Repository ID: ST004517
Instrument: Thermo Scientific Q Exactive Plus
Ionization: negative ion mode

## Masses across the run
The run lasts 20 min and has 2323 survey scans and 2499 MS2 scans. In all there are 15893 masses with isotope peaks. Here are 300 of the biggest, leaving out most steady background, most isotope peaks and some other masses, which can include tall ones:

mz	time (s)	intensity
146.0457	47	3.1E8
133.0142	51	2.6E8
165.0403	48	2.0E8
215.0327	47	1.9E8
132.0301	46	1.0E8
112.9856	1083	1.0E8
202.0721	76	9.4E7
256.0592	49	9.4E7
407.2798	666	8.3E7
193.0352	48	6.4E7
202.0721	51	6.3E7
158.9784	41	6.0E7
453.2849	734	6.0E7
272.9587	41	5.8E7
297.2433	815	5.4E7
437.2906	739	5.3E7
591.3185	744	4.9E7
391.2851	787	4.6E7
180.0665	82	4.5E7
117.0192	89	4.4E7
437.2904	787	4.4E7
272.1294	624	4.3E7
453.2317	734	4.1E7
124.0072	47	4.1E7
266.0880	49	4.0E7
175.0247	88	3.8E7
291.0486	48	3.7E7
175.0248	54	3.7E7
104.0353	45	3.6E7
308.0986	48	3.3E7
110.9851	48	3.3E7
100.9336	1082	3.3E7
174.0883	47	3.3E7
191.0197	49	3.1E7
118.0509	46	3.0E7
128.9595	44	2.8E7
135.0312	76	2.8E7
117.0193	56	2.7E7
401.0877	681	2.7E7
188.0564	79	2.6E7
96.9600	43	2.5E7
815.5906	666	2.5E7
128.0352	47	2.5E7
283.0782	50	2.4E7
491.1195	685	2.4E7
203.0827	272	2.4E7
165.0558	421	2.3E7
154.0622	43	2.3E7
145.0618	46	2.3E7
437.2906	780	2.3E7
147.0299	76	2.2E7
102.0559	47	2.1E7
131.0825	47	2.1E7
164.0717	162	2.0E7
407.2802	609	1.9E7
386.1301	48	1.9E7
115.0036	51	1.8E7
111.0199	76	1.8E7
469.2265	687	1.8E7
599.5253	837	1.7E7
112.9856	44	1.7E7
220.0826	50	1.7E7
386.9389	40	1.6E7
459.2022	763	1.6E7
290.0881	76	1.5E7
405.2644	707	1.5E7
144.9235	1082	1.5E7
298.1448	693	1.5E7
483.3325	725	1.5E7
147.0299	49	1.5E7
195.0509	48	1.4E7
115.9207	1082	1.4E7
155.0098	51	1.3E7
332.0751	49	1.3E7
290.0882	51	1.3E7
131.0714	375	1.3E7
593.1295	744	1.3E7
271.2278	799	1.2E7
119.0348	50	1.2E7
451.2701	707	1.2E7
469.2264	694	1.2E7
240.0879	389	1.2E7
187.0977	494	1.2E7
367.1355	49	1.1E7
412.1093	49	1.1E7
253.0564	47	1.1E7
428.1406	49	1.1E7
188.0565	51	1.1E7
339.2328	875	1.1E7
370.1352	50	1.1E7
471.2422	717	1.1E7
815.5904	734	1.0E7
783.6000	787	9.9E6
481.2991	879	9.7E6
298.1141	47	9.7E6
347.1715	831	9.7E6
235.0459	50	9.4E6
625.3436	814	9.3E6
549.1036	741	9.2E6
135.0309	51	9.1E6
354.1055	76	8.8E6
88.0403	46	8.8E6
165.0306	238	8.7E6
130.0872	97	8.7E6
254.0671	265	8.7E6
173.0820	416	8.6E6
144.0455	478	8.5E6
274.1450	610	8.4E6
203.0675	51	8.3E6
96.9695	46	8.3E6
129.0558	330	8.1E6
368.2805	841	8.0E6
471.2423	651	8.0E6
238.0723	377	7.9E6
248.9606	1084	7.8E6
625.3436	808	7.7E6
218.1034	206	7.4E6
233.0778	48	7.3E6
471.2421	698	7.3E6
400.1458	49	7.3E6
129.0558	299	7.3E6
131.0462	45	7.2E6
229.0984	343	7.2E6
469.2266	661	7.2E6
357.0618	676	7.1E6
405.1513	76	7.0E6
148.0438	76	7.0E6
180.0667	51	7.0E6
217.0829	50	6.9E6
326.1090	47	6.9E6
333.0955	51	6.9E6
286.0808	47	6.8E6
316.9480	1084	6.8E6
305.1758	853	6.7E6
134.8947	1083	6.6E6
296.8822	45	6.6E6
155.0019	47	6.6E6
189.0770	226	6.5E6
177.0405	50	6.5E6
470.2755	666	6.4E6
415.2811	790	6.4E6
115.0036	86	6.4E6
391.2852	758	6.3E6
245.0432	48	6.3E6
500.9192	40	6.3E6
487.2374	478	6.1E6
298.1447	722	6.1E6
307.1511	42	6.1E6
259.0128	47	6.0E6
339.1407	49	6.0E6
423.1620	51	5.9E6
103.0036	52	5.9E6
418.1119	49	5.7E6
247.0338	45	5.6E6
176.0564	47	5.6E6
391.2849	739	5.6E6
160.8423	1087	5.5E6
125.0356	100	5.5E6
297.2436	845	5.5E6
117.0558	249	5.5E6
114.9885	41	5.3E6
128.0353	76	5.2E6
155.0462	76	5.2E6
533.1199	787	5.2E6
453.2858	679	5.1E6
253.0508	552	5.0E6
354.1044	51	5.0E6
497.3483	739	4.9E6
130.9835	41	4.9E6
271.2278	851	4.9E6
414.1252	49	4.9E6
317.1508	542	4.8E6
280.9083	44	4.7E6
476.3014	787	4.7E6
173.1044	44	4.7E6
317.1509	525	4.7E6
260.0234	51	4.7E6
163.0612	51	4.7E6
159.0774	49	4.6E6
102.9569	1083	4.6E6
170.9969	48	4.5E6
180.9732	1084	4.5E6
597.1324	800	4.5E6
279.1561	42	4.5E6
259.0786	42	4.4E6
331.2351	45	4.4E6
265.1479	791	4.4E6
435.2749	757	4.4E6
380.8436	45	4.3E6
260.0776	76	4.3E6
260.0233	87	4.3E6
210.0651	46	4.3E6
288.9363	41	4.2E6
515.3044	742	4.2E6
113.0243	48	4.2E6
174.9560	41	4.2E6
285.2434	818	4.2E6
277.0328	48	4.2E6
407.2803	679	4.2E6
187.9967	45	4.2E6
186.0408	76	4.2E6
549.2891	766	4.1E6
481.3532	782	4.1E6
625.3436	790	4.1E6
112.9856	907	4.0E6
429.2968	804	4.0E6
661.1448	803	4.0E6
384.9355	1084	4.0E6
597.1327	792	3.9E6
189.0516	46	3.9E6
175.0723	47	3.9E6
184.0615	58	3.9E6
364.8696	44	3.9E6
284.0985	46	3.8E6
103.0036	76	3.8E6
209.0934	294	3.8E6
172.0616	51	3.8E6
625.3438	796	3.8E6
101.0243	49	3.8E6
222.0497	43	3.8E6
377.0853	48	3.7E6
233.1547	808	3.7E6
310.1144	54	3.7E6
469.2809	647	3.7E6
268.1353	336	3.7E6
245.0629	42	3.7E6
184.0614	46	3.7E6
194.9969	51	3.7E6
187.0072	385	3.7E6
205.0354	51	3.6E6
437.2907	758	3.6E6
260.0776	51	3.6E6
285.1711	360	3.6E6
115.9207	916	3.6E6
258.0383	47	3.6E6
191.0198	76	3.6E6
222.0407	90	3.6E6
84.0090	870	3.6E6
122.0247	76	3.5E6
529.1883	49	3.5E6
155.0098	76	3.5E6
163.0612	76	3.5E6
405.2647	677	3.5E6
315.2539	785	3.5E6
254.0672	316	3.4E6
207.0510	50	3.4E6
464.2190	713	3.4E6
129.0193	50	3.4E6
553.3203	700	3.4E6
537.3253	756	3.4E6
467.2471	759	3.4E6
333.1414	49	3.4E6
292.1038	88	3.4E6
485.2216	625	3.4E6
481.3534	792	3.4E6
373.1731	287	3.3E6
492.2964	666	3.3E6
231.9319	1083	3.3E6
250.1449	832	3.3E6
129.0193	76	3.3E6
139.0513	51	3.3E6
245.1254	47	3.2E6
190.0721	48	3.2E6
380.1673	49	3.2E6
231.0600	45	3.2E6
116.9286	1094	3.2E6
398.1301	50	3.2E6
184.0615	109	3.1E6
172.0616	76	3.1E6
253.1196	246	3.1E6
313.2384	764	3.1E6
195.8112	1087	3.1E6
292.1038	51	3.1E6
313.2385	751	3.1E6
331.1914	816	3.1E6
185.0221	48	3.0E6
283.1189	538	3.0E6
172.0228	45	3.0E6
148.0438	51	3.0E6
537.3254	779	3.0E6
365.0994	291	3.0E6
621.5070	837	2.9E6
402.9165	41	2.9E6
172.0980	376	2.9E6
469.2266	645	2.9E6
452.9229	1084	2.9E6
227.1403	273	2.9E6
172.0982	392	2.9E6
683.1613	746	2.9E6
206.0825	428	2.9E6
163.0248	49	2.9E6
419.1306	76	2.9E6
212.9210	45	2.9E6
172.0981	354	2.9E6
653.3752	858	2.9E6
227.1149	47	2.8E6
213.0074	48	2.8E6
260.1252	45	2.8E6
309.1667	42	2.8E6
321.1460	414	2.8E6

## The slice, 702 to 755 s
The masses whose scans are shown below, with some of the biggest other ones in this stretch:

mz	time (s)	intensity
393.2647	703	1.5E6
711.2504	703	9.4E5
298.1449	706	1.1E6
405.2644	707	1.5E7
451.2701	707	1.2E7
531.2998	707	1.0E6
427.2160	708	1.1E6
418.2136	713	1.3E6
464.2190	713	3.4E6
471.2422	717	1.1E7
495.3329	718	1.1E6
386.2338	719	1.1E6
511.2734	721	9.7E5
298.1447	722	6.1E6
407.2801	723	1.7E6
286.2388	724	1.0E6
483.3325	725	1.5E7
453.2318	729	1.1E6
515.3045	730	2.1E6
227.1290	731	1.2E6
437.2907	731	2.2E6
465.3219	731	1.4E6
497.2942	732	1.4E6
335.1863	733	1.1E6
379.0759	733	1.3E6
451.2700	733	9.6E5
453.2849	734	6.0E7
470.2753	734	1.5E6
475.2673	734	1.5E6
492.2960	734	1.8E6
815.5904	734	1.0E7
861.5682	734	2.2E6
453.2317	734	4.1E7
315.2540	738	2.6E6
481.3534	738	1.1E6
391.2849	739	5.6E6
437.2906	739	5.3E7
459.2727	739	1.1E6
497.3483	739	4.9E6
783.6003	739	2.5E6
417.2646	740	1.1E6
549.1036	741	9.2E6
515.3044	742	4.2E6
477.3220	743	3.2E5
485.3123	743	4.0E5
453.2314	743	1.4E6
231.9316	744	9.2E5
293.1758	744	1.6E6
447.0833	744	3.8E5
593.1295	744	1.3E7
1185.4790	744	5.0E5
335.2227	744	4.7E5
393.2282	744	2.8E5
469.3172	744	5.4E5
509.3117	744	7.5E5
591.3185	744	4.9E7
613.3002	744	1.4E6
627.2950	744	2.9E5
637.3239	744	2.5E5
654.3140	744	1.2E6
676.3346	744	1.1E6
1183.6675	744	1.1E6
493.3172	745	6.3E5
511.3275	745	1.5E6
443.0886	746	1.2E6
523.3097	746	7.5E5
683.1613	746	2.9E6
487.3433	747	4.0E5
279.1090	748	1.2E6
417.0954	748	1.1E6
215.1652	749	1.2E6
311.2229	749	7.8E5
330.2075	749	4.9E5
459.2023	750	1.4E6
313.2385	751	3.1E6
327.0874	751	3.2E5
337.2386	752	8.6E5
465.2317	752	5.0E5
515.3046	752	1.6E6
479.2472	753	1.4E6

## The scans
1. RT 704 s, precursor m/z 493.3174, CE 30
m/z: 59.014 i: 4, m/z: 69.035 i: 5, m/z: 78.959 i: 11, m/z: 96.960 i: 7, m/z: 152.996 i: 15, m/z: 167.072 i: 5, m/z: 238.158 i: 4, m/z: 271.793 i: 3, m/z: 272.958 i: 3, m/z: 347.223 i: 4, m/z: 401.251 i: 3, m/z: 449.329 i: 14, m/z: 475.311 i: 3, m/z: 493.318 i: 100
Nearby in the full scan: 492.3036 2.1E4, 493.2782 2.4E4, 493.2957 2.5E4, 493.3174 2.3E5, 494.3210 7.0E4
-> Tentative composition C28H45O7-.

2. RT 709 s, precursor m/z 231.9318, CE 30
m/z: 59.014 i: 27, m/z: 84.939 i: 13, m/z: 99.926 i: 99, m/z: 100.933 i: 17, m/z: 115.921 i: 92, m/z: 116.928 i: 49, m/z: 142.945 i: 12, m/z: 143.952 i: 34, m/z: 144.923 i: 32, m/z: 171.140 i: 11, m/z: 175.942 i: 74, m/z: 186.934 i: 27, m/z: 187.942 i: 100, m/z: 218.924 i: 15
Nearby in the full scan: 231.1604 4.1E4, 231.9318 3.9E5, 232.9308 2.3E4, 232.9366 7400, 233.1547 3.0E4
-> Reads as inorganic or metal-containing ion. Confidence 0.80.

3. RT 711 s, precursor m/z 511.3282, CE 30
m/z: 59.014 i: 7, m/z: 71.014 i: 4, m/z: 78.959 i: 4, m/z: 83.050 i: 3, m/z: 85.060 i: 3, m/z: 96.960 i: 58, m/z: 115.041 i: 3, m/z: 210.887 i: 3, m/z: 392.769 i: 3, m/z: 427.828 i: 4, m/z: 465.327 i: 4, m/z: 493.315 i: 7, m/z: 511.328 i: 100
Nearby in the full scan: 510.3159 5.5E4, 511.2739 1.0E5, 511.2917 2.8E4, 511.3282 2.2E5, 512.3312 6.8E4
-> Tentative composition C28H47O8-. A better scan would help confirm this.

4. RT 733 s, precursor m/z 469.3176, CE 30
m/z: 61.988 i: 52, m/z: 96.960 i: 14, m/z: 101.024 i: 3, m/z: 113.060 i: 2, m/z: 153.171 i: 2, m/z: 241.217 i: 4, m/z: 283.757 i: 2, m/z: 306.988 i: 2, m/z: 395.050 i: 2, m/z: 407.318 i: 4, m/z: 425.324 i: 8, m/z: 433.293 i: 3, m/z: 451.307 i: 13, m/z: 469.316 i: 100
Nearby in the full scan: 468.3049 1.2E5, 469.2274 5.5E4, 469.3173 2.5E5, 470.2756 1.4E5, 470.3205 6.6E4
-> Tentative composition C26H45O7-. A better scan would help confirm this.

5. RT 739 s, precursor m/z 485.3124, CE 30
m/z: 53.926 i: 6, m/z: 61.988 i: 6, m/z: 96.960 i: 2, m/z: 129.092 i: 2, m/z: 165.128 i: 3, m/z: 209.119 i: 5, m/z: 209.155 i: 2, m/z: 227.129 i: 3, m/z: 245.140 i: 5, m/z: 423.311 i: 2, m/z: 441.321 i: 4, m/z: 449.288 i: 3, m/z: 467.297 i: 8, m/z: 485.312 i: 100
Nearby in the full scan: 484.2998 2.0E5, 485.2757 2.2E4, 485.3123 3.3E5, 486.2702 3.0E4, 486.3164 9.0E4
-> Mass differences fit CO2 to 441.321. Formula: undetermined. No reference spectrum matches.

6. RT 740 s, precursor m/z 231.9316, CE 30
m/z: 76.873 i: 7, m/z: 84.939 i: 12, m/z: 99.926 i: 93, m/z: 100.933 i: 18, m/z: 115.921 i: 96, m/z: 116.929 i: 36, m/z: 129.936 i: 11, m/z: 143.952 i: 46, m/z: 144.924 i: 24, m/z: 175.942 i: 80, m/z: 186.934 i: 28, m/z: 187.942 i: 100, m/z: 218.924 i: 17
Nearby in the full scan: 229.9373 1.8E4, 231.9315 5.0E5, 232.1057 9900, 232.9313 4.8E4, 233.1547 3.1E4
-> Reads as inorganic or metal-containing ion. Confidence 0.80.

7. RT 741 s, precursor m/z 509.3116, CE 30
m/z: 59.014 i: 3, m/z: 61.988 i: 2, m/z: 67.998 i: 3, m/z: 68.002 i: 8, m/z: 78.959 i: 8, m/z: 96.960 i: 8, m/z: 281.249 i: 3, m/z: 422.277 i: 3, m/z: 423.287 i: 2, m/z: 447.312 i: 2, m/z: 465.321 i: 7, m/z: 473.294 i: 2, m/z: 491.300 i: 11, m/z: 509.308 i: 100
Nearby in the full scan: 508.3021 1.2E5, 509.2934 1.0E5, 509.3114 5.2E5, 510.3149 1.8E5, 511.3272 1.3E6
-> Mass differences fit H2O to 491.300, CO2 to 465.321. Formula: undetermined. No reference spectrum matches.

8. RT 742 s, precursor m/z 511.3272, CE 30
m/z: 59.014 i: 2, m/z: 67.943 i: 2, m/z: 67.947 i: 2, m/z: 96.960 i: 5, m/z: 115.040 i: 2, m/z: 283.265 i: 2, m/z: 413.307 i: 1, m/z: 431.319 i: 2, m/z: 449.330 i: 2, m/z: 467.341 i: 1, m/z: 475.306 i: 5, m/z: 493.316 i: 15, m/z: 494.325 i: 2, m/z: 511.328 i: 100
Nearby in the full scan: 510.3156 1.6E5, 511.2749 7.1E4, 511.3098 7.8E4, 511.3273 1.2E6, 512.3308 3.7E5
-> Tentative composition C28H47O8-. Confidence 0.82.
Peaks: m/z 511.328 C28H47O8- (precursor); m/z 494.325 C28H46O7-•; m/z 493.316 C28H45O7- (H2O lost); m/z 475.306 C28H43O6- (2 H2O lost); m/z 413.307 C27H41O3-; m/z 283.265 C18H35O2-; m/z 115.040 C5H7O3-; m/z 59.014 C2H3O2-

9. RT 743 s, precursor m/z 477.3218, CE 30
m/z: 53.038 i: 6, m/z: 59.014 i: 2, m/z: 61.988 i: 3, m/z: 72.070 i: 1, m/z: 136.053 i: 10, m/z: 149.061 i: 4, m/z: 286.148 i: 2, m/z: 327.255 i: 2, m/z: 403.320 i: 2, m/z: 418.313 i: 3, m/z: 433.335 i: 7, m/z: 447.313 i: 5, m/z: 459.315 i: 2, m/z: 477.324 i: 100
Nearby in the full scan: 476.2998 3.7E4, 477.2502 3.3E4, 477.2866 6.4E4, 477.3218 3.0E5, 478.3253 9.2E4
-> Composition C28H45O6-; not identified further.

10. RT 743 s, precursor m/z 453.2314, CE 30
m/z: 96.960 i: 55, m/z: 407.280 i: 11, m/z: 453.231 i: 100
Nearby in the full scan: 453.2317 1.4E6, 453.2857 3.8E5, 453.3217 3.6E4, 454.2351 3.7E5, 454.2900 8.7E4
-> Tentative composition C24H37O6S-. This ion alone may not settle the call. Confidence 0.72.
Peaks: m/z 453.231 C24H37O6S- (precursor); m/z 96.960 HO4S-

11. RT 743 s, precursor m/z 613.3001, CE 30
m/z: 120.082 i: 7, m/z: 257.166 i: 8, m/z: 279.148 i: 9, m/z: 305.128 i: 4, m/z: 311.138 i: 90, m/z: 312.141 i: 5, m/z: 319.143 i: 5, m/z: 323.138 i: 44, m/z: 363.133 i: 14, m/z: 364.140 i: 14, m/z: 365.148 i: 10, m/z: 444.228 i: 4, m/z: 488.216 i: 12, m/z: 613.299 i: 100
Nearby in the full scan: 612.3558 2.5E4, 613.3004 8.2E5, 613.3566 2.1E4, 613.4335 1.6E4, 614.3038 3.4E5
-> Likely formula C33H44N4O6 ([M+Na-2H]-, ion C33H42N4NaO6-). This ion alone may not settle the call. Confidence 0.92.
Peaks: m/z 613.299 C33H42N4NaO6- (precursor); m/z 488.216 C26H31N3NaO5-; m/z 365.148 C19H22N2NaO4-; m/z 364.140 C19H21N2NaO4-•; m/z 363.133 C19H20N2NaO4-; m/z 323.138 C17H20N2NaO3-; m/z 319.143 C18H20N2NaO2-; m/z 311.138 C16H20N2NaO3-; m/z 305.128 C17H18N2NaO2-; m/z 279.148 C16H20N2NaO-; m/z 257.166 C16H21N2O-; m/z 120.082 C8H10N-

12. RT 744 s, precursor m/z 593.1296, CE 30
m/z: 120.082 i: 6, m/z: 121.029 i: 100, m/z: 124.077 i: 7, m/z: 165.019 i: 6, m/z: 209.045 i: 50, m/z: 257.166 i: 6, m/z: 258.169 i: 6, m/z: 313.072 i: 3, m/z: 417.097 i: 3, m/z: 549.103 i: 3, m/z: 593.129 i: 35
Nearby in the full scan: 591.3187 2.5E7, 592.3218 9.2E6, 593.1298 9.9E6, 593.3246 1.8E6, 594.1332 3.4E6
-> Likely formula C30H26O13 ([M-H]-, ion C30H25O13-). Confidence 0.91.
Peaks: m/z 593.129 C30H25O13- (precursor); m/z 209.045 C10H9O5-; m/z 165.019 C8H5O4-; m/z 121.029 C7H5O2-
Ranked candidates for C30H26O13 [M-H]-: 0.29 O=C(O)c1ccc(C(=O)OCCOC(=O)c2ccc(C(=O)OCCOC(=O)c3ccc(C(=O)OCCO)cc3)cc2)cc1; 0.71 not listed

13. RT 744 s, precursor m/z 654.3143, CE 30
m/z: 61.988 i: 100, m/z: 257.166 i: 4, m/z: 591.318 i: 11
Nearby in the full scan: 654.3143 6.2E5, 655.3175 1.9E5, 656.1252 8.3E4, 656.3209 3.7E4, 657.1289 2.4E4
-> Appears at about the same time as scan 11, and the two masses fit one molecule, C33H44N4O6, as [M+Na-2H]- there and [M+NO3]- here. Without that clue: Formula: undetermined. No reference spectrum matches.

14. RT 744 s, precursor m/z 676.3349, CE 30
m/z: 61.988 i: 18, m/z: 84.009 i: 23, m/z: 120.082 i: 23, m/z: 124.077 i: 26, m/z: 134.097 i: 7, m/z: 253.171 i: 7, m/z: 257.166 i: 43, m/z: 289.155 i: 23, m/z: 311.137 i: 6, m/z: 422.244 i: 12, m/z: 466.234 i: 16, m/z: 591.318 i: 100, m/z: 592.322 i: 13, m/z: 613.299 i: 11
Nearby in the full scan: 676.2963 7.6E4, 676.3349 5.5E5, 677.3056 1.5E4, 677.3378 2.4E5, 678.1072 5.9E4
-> Precursor ion composition C34H45F3N5O6-; no structure assigned.
Peaks: m/z 613.299 C33H40F3N4O4- (CH5NO2 lost); m/z 591.318 C33H43N4O6- (CH2F3N lost); m/z 422.244 C25H32N3O3-; m/z 289.155 C16H21N2O3-; m/z 257.166 C16H21N2O-; m/z 134.097 C9H12N-; m/z 124.077 C7H10NO-; m/z 120.082 C8H10N-; m/z 84.009 C3H2NO2-

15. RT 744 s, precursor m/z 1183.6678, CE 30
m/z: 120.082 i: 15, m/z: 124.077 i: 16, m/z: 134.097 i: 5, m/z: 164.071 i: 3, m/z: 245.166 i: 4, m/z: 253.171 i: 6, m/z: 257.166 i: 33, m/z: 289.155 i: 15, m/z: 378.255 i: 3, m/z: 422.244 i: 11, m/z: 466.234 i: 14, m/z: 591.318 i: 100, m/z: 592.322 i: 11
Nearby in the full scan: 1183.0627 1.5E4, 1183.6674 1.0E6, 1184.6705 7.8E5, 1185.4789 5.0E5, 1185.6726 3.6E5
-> Formula: undetermined. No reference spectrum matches.

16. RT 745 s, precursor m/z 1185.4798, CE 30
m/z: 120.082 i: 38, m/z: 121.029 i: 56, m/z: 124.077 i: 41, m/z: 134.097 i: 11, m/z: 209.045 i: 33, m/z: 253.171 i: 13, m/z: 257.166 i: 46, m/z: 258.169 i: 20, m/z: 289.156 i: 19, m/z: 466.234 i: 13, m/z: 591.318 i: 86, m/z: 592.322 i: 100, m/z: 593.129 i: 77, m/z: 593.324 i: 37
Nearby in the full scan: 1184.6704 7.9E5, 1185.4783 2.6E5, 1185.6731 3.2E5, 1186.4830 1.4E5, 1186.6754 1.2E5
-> Formula: undetermined. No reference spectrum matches. The spectrum may be mixed.

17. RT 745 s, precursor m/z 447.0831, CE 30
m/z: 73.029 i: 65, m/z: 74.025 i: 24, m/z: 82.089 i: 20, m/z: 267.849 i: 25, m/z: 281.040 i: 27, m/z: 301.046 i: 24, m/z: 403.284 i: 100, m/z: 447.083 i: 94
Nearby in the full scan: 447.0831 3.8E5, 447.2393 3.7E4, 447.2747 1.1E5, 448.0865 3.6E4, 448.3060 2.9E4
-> Formula: undetermined. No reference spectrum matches.

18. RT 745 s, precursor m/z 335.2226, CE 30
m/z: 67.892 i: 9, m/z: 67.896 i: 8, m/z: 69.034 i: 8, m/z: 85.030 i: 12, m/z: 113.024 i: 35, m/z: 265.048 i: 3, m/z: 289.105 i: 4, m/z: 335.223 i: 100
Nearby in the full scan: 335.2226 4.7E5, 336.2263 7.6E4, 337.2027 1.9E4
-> Likely formula C20H32O4 ([M-H]-, ion C20H31O4-). Confidence 0.98.
Peaks: m/z 335.223 C20H31O4- (precursor); m/z 113.024 C5H5O3-; m/z 85.030 C4H5O2-; m/z 69.034 C4H5O-
Ranked candidates for C20H32O4 [M-H]-: 0.12 CC(C)=CCCC(C)=CCCC(C)=CCOC(=O)CCCC(=O)O; 0.88 not listed

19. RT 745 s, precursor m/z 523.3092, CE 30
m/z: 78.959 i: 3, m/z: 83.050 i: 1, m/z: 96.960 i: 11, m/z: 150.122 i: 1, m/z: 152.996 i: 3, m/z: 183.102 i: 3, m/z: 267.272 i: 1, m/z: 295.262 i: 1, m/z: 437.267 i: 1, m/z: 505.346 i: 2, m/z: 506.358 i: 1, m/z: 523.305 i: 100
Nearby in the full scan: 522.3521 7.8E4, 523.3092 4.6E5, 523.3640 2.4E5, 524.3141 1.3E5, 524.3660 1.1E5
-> Tentative formulas, best first: C23H48N4O5PS-, score 0.70. The first would be C23H49N4O5PS as [M-H]-. If C23H48N4O5PS-: assigned ions: 437.267 C22H38N4O3P-, 152.996 C3H6O5P-, 83.050 C5H7O-, 78.959 O3P-. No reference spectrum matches.

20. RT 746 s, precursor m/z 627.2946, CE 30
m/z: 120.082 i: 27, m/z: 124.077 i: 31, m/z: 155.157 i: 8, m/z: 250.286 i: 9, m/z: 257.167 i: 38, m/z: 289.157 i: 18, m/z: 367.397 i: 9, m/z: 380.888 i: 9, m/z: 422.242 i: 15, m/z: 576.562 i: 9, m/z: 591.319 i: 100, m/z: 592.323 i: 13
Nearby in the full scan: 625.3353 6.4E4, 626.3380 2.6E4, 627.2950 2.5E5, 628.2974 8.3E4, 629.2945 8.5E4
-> Comes out with scan 11, and the two masses fit one molecule, C33H44N4O6, as [M+Na-2H]- there and [M+Cl]- here. So this ion is probably C33H44ClN4O6-.
Peaks: m/z 591.319 C33H43N4O6- (HCl lost); m/z 422.242 C19H37ClN3O5-; m/z 257.167 C15H26ClO-; m/z 124.077 C7H10NO-; m/z 120.082 C8H10N-
Ranked candidates for C33H44N4O6 [M+Cl]-: 0.24 CCC1=C(C)C(Cc2[nH]c(Cc3[nH]c(C=C4NC(=O)C(C)C4CC)c(C)c3CCC(=O)O)c(CCC(=O)O)c2C)NC1=O; 0.04 CCC1=C(C)C(Cc2[nH]c(Cc3[nH]c(CC4NC(=O)C(CC)=C4C)c(C)c3CCC(=O)O)c(CCC(=O)O)c2C)NC1=O; 0.72 not listed

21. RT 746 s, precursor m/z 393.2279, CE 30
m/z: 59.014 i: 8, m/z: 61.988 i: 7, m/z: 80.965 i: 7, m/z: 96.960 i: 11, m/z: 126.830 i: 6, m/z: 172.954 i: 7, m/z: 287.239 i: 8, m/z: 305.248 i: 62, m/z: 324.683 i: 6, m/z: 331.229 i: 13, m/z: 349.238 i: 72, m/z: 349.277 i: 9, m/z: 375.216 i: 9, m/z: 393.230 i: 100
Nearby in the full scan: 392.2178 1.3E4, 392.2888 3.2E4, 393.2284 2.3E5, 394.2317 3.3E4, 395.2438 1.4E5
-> Likely formula C22H34O6 ([M-H]-, ion C22H33O6-). Confidence 0.95.
Peaks: m/z 393.230 C22H33O6- (precursor); m/z 375.216 C22H31O5- (H2O lost); m/z 349.238 C21H33O4- (CO2 lost); m/z 305.248 C20H33O2- (C2O4 lost); m/z 59.014 C2H3O2-
Ranked candidates for C22H34O6 [M-H]-: 0.10 CC(=CCCC(C)CCC(=O)O)CCC=C(CCC=C(C)CC(=O)O)C(=O)O; 0.90 not listed

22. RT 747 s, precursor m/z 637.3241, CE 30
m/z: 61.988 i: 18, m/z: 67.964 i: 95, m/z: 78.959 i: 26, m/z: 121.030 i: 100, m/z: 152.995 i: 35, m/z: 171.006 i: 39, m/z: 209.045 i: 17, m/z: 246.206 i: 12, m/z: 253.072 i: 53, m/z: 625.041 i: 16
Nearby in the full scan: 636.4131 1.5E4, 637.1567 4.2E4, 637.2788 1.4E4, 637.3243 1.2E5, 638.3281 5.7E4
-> Appears at about the same time as scan 11, and the two masses fit one molecule, C33H44N4O6, as [M+Na-2H]- there and [M+HCOO]- here. That would make the ion C34H45N4O8-.

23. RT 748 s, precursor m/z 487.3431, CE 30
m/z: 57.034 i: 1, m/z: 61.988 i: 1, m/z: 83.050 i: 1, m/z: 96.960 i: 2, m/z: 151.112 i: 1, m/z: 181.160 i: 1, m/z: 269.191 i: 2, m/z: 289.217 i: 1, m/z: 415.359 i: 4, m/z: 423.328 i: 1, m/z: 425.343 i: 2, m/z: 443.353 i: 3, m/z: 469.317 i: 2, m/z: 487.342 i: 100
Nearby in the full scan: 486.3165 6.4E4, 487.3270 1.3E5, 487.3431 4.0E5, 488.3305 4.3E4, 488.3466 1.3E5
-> Composition C30H47O5-; not identified further. Confidence 0.99.
Peaks: m/z 487.342 C30H47O5- (precursor); m/z 443.353 C29H47O3- (CO2 lost); m/z 425.343 C29H45O2- (CH2O3 lost); m/z 423.328 C29H43O2- (CH2O2 + H2O lost); m/z 415.359 C28H47O2- (C2O3 lost); m/z 289.217 C19H29O2-; m/z 269.191 C19H25O-; m/z 181.160 C12H21O-; m/z 151.112 C10H15O-; m/z 83.050 C5H7O-; m/z 57.034 C3H5O-

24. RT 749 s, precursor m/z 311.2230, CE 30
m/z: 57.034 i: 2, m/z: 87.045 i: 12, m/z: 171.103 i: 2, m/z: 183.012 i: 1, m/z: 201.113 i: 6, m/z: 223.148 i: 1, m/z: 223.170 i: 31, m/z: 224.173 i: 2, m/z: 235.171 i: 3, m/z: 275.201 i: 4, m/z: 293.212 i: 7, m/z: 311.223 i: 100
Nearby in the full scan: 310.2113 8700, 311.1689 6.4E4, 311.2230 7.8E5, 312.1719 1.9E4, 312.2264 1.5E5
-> Composition C18H31O4-; not identified further. Confidence 1.00. Likely class: Fatty Acyls.
Peaks: m/z 311.223 C18H31O4- (precursor); m/z 293.212 C18H29O3- (H2O lost); m/z 275.201 C18H27O2- (2 H2O lost); m/z 223.170 C14H23O2- (C4H8O2 lost); m/z 223.148 C17H19-; m/z 201.113 C10H17O4-; m/z 171.103 C9H15O3-; m/z 87.045 C4H7O2-; m/z 57.034 C3H5O-

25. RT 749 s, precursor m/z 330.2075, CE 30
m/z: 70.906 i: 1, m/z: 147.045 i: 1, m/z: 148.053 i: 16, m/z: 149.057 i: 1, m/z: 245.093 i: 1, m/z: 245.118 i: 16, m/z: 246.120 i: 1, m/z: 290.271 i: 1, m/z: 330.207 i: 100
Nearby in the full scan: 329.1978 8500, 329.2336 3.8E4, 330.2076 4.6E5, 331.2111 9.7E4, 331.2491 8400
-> Tentative composition C20H28NO3-. Confidence 0.87.
Peaks: m/z 330.207 C20H28NO3- (precursor); m/z 245.118 C15H17O3- (C5H11N lost); m/z 148.053 C9H8O2-•; m/z 147.045 C9H7O2-

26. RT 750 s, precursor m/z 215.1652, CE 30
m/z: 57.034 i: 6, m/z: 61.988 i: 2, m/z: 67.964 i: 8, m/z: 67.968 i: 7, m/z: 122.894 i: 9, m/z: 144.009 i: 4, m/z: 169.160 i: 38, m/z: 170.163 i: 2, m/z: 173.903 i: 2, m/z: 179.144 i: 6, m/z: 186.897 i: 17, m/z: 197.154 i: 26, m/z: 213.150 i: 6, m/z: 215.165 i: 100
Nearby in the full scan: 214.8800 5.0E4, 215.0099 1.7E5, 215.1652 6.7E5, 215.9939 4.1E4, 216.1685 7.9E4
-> Composition C12H23O3-; not identified further. Confidence 1.00.
Peaks: m/z 215.165 C12H23O3- (precursor); m/z 197.154 C12H21O2- (H2O lost); m/z 179.144 C12H19O- (2 H2O lost); m/z 169.160 C11H21O- (CH2O2 lost); m/z 57.034 C3H5O-

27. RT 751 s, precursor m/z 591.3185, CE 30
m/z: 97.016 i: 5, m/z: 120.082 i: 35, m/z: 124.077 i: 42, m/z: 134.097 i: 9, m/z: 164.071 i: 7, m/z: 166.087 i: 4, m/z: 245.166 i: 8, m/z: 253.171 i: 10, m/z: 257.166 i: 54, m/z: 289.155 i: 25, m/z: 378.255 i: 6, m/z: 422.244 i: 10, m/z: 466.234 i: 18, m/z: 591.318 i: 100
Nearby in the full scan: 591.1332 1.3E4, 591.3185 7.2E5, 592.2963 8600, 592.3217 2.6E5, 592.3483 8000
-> Elutes with scan 11, and together they fit one molecule, C33H44N4O6, as [M+Na-2H]- there and [M-H]- here. So this ion is probably C33H43N4O6-.
Peaks: m/z 591.318 C33H43N4O6- (precursor); m/z 466.234 C26H32N3O5-; m/z 422.244 C25H32N3O3-; m/z 378.255 C24H32N3O-; m/z 289.155 C16H21N2O3-; m/z 257.166 C16H21N2O-; m/z 253.171 C17H21N2-; m/z 245.166 C15H21N2O-; m/z 166.087 C9H12NO2-; m/z 164.071 C9H10NO2-; m/z 134.097 C9H12N-; m/z 124.077 C7H10NO-; m/z 120.082 C8H10N-

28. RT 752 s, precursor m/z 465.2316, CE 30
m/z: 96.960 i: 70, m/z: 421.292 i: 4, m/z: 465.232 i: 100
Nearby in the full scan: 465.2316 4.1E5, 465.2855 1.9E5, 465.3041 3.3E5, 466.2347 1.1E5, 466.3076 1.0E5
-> Tentative formulas, best first: C25H37O6S-, score 0.58. The first would be C25H38O6S as [M-H]-. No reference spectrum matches. The spectrum may be mixed.

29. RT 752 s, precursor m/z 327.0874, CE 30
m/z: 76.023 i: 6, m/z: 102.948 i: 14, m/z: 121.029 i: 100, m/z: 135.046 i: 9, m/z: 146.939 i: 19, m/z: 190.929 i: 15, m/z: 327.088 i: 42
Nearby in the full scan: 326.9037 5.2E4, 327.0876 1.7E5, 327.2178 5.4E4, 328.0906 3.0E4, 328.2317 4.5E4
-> Composition C18H15O6-; not identified further. Possibly formed in the source. Confidence 0.98.
Peaks: m/z 327.088 C18H15O6- (precursor); m/z 135.046 C8H7O2-; m/z 121.029 C7H5O2-

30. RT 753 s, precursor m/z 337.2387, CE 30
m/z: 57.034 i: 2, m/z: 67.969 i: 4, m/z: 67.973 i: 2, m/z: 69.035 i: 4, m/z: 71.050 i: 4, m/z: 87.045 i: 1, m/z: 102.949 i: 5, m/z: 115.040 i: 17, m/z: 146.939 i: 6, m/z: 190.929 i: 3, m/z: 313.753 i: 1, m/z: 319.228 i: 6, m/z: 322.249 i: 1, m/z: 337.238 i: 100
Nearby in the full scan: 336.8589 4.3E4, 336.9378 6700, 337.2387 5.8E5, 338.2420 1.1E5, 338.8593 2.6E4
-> Likely formula C20H34O4 ([M-H]-, ion C20H33O4-). Confidence 0.97.
Peaks: m/z 337.238 C20H33O4- (precursor); m/z 319.228 C20H31O3- (H2O lost); m/z 115.040 C5H7O3-; m/z 87.045 C4H7O2-; m/z 71.050 C4H7O-; m/z 69.035 C4H5O-; m/z 57.034 C3H5O-

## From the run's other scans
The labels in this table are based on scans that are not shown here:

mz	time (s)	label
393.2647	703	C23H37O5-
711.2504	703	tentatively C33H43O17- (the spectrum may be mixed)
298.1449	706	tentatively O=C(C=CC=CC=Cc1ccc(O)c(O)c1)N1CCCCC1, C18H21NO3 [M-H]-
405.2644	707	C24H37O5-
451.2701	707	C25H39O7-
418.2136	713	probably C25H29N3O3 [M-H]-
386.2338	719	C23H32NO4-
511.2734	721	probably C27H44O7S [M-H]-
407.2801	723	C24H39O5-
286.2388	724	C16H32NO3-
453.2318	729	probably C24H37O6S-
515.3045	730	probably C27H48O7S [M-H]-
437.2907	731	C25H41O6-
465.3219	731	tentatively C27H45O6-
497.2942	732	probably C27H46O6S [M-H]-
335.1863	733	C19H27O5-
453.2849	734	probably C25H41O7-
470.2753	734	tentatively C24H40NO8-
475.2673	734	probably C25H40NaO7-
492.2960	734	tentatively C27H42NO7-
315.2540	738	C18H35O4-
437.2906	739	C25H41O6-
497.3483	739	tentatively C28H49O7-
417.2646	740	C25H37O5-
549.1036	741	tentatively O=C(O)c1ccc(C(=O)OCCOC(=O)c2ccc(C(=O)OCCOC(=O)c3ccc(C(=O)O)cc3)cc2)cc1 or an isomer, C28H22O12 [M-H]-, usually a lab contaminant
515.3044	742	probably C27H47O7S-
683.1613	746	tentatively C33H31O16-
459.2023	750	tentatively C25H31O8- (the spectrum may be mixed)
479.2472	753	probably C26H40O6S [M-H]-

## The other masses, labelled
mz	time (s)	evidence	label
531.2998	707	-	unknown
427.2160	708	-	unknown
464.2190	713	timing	probably [M+HCOO]- of the molecule that gives 418.2136 (C25H29N3O3)
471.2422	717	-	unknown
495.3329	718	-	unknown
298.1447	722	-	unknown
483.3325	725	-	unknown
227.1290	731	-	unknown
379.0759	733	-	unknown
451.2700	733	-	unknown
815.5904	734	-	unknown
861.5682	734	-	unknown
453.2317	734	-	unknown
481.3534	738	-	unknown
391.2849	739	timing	probably [M-H]- of the molecule that gives 437.2906 (C24H40O4)
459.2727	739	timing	probably [M-H+HCOONa]- of the molecule that gives 437.2906 (C24H40O4)
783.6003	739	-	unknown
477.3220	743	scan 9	probably C28H45O6-
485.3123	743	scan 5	unknown
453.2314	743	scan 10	tentatively C24H37O6S-
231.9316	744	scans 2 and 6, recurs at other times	probably an inorganic or metal-containing ion (perhaps background, or a peak's tail)
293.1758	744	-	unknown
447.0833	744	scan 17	unknown
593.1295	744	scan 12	probably C30H26O13 [M-H]-
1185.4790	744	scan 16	unknown
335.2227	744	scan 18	probably C20H32O4 [M-H]-
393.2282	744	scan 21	probably C22H34O6 [M-H]-
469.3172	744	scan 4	tentatively C26H45O7-
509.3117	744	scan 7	unknown
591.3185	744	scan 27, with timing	probably [M-H]- of the molecule that gives 613.3002 (C33H44N4O6)
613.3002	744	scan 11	probably C33H44N4O6 [M+Na-2H]-
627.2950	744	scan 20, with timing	probably [M+Cl]- of the molecule that gives 613.3002 (C33H44N4O6)
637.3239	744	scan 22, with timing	probably [M+HCOO]- of the molecule that gives 613.3002 (C33H44N4O6)
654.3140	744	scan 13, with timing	probably [M+NO3]- of the molecule that gives 613.3002 (C33H44N4O6)
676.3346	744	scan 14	C34H45F3N5O6-
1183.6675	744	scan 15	unknown
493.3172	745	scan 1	tentatively C28H45O7-
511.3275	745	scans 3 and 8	tentatively C28H47O8-
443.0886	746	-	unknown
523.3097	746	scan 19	unknown
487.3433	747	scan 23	C30H47O5-
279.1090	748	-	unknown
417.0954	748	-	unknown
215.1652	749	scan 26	C12H23O3-
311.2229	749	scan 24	C18H31O4-
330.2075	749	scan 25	tentatively C20H28NO3-
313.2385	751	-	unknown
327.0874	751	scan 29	C18H15O6-
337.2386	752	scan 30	probably C20H34O4 [M-H]-
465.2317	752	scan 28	unknown
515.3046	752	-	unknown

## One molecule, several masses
- At 713 s, 2 masses probably come from one molecule, C25H29N3O3: 418.2136 [M-H]- and 464.2190 [M+HCOO]-.
- At 739 s, 3 masses probably come from one molecule, C24H40O4: 437.2906 [M+HCOO]-, 391.2849 [M-H]- and 459.2727 [M-H+HCOONa]-.
- At 744 s, 5 masses probably come from one molecule, C33H44N4O6: 613.3002 [M+Na-2H]-, 591.3185 [M-H]-, 637.3239 [M+HCOO]-, 627.2950 [M+Cl]- and 654.3140 [M+NO3]-.